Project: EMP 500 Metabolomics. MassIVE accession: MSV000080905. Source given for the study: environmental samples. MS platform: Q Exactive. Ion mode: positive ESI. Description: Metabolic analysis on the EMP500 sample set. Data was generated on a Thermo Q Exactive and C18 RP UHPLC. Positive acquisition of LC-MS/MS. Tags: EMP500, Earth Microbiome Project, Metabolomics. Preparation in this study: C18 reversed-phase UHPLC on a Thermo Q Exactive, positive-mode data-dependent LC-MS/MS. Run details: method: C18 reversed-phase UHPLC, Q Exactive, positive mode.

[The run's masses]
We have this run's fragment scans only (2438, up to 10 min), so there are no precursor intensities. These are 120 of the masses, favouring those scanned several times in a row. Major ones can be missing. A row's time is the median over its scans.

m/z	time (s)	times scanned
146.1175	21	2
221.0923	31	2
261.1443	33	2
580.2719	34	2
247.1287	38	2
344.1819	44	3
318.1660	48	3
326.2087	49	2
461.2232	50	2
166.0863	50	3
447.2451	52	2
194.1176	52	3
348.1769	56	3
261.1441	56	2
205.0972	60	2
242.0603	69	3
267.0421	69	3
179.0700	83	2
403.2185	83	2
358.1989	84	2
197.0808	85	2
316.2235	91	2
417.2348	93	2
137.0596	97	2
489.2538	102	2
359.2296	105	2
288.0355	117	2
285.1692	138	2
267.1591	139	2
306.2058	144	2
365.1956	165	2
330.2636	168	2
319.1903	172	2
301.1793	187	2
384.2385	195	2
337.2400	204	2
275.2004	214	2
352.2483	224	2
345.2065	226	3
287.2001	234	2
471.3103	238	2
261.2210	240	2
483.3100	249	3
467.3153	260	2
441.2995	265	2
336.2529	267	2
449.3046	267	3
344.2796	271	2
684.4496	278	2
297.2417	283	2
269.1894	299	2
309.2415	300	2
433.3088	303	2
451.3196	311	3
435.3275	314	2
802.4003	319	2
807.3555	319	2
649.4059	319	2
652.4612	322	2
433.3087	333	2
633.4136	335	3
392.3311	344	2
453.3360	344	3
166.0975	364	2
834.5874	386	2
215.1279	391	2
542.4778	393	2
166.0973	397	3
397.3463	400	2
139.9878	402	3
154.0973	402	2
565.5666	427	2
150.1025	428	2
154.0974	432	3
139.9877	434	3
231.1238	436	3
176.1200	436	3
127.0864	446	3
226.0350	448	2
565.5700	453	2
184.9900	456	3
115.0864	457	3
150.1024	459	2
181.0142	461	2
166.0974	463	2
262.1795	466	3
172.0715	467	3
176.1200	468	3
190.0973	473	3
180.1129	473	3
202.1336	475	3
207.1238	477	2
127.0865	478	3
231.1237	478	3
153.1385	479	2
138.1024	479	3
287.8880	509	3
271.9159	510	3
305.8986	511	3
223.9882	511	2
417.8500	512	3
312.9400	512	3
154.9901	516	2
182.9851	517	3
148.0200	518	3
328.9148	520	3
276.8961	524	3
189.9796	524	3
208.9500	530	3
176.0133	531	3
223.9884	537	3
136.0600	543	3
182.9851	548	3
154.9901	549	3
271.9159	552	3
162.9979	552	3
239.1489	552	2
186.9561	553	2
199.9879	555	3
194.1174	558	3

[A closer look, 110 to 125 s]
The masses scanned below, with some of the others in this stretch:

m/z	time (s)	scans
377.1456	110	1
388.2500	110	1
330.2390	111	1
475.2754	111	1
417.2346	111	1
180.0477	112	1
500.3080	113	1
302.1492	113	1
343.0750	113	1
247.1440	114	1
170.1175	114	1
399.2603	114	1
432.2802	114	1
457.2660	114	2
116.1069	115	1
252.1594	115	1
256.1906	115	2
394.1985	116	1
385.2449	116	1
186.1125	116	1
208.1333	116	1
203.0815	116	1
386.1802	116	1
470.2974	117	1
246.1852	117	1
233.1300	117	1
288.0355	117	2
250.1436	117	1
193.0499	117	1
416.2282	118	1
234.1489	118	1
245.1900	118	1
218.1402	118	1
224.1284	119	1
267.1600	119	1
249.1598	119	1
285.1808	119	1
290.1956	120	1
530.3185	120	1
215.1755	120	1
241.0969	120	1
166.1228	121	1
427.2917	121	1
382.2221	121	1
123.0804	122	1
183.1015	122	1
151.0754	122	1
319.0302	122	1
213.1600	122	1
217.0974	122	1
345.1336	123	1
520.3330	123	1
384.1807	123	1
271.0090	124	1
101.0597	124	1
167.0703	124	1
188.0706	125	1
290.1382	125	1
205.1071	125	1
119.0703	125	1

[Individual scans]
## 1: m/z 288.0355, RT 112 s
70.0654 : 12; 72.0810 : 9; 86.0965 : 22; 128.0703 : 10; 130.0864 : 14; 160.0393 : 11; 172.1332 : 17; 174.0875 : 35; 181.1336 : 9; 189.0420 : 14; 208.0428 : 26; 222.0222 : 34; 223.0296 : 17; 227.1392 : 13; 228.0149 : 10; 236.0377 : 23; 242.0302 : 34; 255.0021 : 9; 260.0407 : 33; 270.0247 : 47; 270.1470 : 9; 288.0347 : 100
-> Mass differences fit H2O to 270.0247, CO to 260.0407, CH2O2 to 242.0302, C2H4O2 to 228.0149. Best ion formula, uncertain: C11H14NO4S2+. A better scan would help confirm this.

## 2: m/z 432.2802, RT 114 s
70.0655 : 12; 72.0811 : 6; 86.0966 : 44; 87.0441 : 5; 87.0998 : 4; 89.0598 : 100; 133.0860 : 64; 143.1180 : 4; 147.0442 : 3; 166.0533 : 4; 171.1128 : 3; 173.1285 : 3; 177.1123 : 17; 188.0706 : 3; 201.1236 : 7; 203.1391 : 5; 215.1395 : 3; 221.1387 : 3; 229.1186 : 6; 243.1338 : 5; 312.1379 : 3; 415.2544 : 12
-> Assigned ions: 415.2544 C18H39O10+, 177.1123 C8H17O4+, 89.0598 C4H9O2+. Ion formula C18H42NO10+; adduct and structure open. Class: Organooxygen compounds.

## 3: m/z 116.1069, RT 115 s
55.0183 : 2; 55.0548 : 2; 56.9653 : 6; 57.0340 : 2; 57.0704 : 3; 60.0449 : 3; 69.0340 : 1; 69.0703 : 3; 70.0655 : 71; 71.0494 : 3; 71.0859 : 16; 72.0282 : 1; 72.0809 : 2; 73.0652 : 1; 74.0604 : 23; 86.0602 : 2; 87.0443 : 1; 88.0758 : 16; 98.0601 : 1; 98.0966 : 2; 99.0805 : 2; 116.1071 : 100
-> Peaks explained: 88.0758 C4H10NO+, 74.0604 C3H8NO+, 70.0655 C4H8N+. Ion formula C6H14NO+; adduct and structure open. Class: Fatty Acyls.

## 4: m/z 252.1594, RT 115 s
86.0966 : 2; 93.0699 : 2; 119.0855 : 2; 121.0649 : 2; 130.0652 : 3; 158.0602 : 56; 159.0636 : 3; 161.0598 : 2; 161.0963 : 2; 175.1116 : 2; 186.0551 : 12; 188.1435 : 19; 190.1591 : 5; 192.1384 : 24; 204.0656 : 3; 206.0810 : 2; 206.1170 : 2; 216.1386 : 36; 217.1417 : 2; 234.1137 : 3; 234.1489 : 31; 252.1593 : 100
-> Mass differences fit H2O to 234.1489, 2 H2O to 216.1386, C2H4O2 to 192.1384, CH2O2 + H2O to 188.1435. Assigned product ions: 234.1489 C14H20NO2+, 216.1386 C14H18NO+, 192.1384 C12H18NO+. Best ion formula, uncertain: C14H22NO3+.

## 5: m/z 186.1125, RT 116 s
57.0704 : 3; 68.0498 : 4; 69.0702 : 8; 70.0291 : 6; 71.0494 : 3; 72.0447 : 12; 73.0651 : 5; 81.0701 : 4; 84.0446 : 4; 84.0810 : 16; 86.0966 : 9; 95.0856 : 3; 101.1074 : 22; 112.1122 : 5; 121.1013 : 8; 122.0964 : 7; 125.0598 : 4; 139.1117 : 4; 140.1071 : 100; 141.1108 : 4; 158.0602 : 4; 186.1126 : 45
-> C9H16NO3+; most likely C9H15NO3 as [M+H]+. No structure assigned. Class: Carboxylic acids and derivatives.

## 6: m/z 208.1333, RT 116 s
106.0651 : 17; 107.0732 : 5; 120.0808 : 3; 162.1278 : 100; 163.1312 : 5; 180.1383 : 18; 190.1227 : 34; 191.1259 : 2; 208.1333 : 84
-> Ion formula C12H18NO2+; adduct and structure open. Class: Pyridines and derivatives.

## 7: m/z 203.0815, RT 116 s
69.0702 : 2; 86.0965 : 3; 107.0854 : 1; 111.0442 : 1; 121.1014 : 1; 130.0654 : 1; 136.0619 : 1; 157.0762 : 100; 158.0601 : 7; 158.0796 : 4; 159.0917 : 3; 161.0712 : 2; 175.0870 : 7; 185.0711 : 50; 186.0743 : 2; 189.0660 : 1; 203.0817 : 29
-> C11H11N2O2+; most likely C11H10N2O2 as [M+H]+. No structure assigned.

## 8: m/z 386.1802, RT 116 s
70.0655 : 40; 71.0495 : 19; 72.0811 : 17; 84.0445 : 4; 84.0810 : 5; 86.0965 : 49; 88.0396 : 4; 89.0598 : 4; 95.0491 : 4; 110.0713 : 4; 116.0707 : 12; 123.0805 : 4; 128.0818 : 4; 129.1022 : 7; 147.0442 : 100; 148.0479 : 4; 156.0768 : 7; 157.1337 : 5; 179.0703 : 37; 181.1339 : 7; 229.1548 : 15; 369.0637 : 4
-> Small ions: 116.0707 C5H10NO2+, 86.0965 C5H12N+, 72.0811 C4H10N+, 71.0495 C4H7O+, 70.0655 C4H8N+. Often a marker: 86.0965 (leucine or isoleucine immonium), 70.0655 (proline immonium); isomers are possible.

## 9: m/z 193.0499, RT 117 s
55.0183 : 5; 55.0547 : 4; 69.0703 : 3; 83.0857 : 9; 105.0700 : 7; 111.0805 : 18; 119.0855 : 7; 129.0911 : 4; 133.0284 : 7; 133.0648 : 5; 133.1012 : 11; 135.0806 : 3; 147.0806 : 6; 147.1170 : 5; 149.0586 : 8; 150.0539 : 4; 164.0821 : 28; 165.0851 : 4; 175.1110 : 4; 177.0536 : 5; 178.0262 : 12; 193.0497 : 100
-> Mass differences fit C2H4O2 to 133.0284. Best ion formula, uncertain: C10H9O4+.

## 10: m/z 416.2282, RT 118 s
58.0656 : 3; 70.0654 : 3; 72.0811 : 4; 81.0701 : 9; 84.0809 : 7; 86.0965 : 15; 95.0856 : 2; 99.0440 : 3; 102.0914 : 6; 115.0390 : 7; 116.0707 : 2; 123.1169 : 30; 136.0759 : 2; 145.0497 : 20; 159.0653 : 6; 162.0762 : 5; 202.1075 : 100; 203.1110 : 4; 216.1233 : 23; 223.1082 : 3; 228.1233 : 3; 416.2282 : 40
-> Peaks explained: 216.1233 C10H18NO4+, 202.1075 C9H16NO4+, 145.0497 C6H9O4+, 123.1169 C9H15+, 86.0965 C5H12N+, 81.0701 C6H9+. C20H34NO8+; most likely C20H33NO8 as [M+H]+. No structure assigned.
Structure candidates for C20H33NO8 [M+H]+, most likely first:
  COC(=O)CCC(=O)OC1CC(C)(C)N(CCOC(=O)CCC(=O)O)C(C)(C)C1 (in silico): 0.21
  something else: 0.79

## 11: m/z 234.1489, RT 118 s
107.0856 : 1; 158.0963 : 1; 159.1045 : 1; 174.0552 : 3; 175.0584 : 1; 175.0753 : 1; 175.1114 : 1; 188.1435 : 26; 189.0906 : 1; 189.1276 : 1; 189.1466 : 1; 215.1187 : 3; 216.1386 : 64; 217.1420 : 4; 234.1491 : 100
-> Assigned product ions: 216.1386 C14H18NO+, 188.1435 C13H18N+. Ion formula C14H20NO2+; adduct and structure open.

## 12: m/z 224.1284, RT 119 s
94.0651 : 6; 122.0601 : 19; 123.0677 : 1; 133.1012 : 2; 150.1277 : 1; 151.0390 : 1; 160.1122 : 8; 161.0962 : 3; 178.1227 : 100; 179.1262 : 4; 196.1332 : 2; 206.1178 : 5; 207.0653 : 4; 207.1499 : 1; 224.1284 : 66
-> Assigned product ions: 178.1227 C11H16NO+, 122.0601 C7H8NO+. Ion formula C12H18NO3+; adduct and structure open.

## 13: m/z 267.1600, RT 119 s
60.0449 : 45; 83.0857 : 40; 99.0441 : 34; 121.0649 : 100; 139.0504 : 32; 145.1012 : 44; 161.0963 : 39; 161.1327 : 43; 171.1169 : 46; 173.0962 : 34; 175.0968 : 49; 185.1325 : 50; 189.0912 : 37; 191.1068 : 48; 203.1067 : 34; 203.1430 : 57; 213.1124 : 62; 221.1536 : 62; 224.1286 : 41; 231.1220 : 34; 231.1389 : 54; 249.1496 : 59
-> Mass differences fit H2O to 249.1496, 2 H2O to 231.1389. Best ion formula, uncertain: C15H23O4+.

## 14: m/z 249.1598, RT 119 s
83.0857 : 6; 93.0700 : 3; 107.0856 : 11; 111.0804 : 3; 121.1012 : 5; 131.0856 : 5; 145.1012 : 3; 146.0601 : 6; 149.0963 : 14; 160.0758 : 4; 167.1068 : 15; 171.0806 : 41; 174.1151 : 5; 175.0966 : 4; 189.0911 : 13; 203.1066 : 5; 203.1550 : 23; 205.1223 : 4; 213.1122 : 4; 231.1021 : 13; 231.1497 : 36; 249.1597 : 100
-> Best ion formula, uncertain: C14H21N2O2+.
Structure candidates for C14H17NO2 [M+NH4]+, most likely first:
  Indeloxazine, C1=Cc2cccc(OCC3CNCCO3)c2C1: 0.26
  something else: 0.74

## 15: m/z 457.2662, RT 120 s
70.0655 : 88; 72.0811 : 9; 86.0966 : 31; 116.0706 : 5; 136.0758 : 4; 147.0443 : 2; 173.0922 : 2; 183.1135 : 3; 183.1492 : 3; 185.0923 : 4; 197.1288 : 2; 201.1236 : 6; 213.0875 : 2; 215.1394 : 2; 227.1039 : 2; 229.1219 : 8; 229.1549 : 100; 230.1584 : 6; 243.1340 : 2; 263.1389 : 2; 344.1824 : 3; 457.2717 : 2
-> Fragments: 229.1549 C11H21N2O3+, 70.0655 C4H8N+. C21H37N4O7+; most likely C21H36N4O7 as [M+H]+. No structure assigned. Class: Polypeptides.

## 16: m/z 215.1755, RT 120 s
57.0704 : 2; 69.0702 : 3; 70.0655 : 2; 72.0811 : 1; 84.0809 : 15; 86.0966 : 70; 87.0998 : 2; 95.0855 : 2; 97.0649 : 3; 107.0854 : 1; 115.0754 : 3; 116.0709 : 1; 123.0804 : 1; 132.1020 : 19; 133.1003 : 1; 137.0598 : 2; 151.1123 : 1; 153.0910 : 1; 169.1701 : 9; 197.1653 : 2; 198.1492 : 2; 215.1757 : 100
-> C11H23N2O2+; most likely C11H22N2O2 as [M+H]+. No structure assigned. Class: Carboxylic acids and derivatives.

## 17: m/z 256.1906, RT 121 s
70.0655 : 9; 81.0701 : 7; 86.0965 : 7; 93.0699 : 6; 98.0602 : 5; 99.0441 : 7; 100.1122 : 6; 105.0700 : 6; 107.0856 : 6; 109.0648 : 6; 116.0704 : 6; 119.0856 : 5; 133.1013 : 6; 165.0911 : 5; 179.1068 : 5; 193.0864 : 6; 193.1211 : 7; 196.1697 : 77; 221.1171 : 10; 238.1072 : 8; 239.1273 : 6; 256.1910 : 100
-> Assigned ions: 196.1697 C12H22NO+, 100.1122 C6H14N+, 99.0441 C5H7O2+, 86.0965 C5H12N+, 81.0701 C6H9+, 70.0655 C4H8N+. Ion formula C14H26NO3+; adduct and structure open.

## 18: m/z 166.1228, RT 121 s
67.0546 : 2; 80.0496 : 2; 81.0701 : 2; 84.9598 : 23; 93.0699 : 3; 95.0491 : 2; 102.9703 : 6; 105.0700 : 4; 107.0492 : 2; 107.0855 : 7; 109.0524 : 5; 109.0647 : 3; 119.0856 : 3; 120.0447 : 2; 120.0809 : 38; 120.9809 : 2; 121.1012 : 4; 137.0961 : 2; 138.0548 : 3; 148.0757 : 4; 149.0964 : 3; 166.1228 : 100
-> Ion formula C10H16NO+; adduct and structure open.

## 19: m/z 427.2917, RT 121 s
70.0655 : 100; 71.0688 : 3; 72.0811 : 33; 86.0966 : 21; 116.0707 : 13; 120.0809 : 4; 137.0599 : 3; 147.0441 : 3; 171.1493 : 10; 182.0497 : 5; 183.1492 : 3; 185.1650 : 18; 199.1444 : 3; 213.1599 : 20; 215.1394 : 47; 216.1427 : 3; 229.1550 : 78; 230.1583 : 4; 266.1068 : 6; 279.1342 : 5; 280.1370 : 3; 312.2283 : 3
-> C21H39N4O5+; most likely C21H38N4O5 as [M+H]+. No structure assigned.

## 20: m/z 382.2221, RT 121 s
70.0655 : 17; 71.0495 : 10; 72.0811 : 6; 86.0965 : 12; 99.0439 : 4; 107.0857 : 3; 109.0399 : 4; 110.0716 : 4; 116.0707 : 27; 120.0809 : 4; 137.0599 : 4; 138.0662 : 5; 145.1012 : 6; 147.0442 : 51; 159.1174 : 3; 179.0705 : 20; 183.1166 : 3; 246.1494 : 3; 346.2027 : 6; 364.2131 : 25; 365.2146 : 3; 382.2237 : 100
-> Fragments: 364.2131 C20H30NO5+, 147.0442 C9H7O2+, 116.0707 C5H10NO2+. Best ion formula, uncertain: C20H32NO6+.

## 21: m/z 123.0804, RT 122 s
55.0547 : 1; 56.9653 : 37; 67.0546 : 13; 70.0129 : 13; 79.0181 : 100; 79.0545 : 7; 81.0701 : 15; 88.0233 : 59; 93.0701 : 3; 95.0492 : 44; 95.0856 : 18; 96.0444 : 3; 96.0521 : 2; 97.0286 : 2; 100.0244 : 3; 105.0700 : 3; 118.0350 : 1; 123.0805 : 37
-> C8H11O+; most likely C8H10O as [M+H]+. No structure assigned.

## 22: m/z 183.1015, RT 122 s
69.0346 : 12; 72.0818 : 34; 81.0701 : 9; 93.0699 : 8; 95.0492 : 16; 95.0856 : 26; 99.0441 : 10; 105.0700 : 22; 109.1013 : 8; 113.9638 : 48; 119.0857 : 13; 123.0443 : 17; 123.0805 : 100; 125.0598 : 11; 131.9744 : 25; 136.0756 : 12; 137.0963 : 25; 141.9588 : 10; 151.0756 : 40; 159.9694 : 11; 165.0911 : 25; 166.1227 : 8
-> Assigned ions: 151.0756 C9H11O2+, 137.0963 C9H13O+, 123.0805 C8H11O+, 95.0856 C7H11+. Ion formula C10H15O3+; adduct and structure open.

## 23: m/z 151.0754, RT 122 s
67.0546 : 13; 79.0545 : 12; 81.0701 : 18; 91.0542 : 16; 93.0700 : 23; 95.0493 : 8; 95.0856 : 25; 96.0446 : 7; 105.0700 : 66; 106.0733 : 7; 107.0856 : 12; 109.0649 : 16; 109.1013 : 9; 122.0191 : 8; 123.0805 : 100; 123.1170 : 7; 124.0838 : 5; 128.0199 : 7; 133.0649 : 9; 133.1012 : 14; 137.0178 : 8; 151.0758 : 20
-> Fragment formulas: 123.0805 C8H11O+, 105.0700 C8H9+, 95.0856 C7H11+. Ion formula C9H11O2+; adduct and structure open.

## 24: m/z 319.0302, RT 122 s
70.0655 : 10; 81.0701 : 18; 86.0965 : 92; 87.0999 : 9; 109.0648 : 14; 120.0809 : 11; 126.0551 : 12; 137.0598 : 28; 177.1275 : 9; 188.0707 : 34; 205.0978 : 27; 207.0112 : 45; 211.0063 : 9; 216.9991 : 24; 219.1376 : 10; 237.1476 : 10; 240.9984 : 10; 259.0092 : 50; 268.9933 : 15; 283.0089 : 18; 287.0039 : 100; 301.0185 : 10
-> Mass differences fit CH4O to 287.0039, 2 H2O to 283.0089, C2H4O2 to 259.0092. Ranked ion formulas (unconfirmed): C15H12ClN2O2S+, score 0.51. If right, neutral C15H11ClN2O2S, [M+H]+. Assuming C15H12ClN2O2S+: assigned ions: 287.0039 C14H8ClN2OS+, 259.0092 C13H8ClN2S+, 188.0707 C11H10NO2+.

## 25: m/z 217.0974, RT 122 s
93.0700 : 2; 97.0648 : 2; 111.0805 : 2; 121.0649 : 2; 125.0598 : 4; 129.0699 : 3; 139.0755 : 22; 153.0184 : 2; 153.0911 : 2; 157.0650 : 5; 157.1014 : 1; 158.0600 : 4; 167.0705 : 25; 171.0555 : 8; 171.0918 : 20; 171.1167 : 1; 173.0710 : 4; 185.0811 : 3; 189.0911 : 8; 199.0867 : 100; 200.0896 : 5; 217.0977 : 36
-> Assigned ions: 199.0867 C12H11N2O+, 171.0918 C11H11N2+, 171.0555 C10H7N2O+, 139.0755 C8H11O2+. Best ion formula, uncertain: C12H13N2O2+.

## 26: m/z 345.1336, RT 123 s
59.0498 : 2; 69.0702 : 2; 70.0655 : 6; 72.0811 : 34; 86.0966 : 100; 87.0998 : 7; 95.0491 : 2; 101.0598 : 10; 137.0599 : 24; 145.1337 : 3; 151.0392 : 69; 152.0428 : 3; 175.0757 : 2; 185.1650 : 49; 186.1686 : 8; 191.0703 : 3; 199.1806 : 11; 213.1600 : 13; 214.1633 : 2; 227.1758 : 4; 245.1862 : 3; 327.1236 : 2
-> Small ions: 101.0598 C5H9O2+, 86.0966 C5H12N+, 72.0811 C4H10N+, 70.0655 C4H8N+. Often a marker: 86.0966 (leucine or isoleucine immonium); isomers are possible.

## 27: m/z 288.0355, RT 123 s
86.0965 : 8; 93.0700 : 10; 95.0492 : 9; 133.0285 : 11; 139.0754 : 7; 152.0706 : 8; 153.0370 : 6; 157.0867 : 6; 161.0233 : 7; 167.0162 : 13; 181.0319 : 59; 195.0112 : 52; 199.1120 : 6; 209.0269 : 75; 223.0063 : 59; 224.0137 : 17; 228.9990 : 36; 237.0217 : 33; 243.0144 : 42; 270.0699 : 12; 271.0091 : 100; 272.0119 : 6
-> C11H14NO4S2+; most likely C11H10O4S2 as [M+NH4]+. No structure assigned.

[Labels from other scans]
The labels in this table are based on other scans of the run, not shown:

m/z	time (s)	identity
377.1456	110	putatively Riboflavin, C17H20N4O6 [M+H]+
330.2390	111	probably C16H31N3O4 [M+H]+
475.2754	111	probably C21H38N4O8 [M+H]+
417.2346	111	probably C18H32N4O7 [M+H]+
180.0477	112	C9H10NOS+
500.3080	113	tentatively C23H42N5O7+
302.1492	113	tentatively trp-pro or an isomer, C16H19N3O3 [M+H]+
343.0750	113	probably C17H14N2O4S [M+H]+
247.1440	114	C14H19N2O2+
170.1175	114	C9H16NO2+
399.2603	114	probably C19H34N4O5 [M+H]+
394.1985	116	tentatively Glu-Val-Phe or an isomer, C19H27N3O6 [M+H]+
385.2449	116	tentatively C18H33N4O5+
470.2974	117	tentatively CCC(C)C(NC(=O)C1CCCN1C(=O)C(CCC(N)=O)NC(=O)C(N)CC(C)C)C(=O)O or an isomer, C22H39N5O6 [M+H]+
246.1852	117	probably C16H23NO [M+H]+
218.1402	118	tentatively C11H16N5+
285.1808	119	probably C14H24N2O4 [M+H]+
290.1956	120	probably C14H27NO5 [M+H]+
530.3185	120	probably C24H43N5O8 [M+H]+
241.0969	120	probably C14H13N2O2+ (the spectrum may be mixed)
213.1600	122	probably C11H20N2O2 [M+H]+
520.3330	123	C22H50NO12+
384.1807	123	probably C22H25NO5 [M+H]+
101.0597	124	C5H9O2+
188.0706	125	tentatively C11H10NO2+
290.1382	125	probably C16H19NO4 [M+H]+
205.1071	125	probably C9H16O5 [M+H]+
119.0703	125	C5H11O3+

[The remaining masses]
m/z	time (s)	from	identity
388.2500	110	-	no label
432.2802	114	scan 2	C18H42NO10+
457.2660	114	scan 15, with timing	probably [M+H-H2O]+ of the molecule that gives 475.2754 (C21H38N4O8)
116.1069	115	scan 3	C6H14NO+
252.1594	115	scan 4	tentatively C14H22NO3+
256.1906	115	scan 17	C14H26NO3+
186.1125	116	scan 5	probably C9H15NO3 [M+H]+
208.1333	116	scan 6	C12H18NO2+
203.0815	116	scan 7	probably C11H10N2O2 [M+H]+
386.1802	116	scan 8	no label
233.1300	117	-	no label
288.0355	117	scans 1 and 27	probably C11H10O4S2 [M+NH4]+
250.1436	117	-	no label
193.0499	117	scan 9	tentatively C10H9O4+
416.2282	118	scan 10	probably C20H33NO8 [M+H]+
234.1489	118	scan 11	C14H20NO2+
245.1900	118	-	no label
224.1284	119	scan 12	C12H18NO3+
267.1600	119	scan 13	tentatively C15H23O4+
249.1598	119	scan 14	tentatively C14H21N2O2+
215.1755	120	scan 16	probably C11H22N2O2 [M+H]+
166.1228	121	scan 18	C10H16NO+
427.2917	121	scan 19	probably C21H38N4O5 [M+H]+
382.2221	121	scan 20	tentatively C20H32NO6+
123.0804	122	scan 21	probably C8H10O [M+H]+
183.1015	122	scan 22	C10H15O3+
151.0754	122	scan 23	C9H11O2+
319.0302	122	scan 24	no label
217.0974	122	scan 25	tentatively C12H13N2O2+
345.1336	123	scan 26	no label
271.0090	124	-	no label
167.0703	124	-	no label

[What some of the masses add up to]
- At 111 s, 2 masses probably come from one molecule, C21H38N4O8: 475.2754 [M+H]+ and 457.2660 [M+H-H2O]+.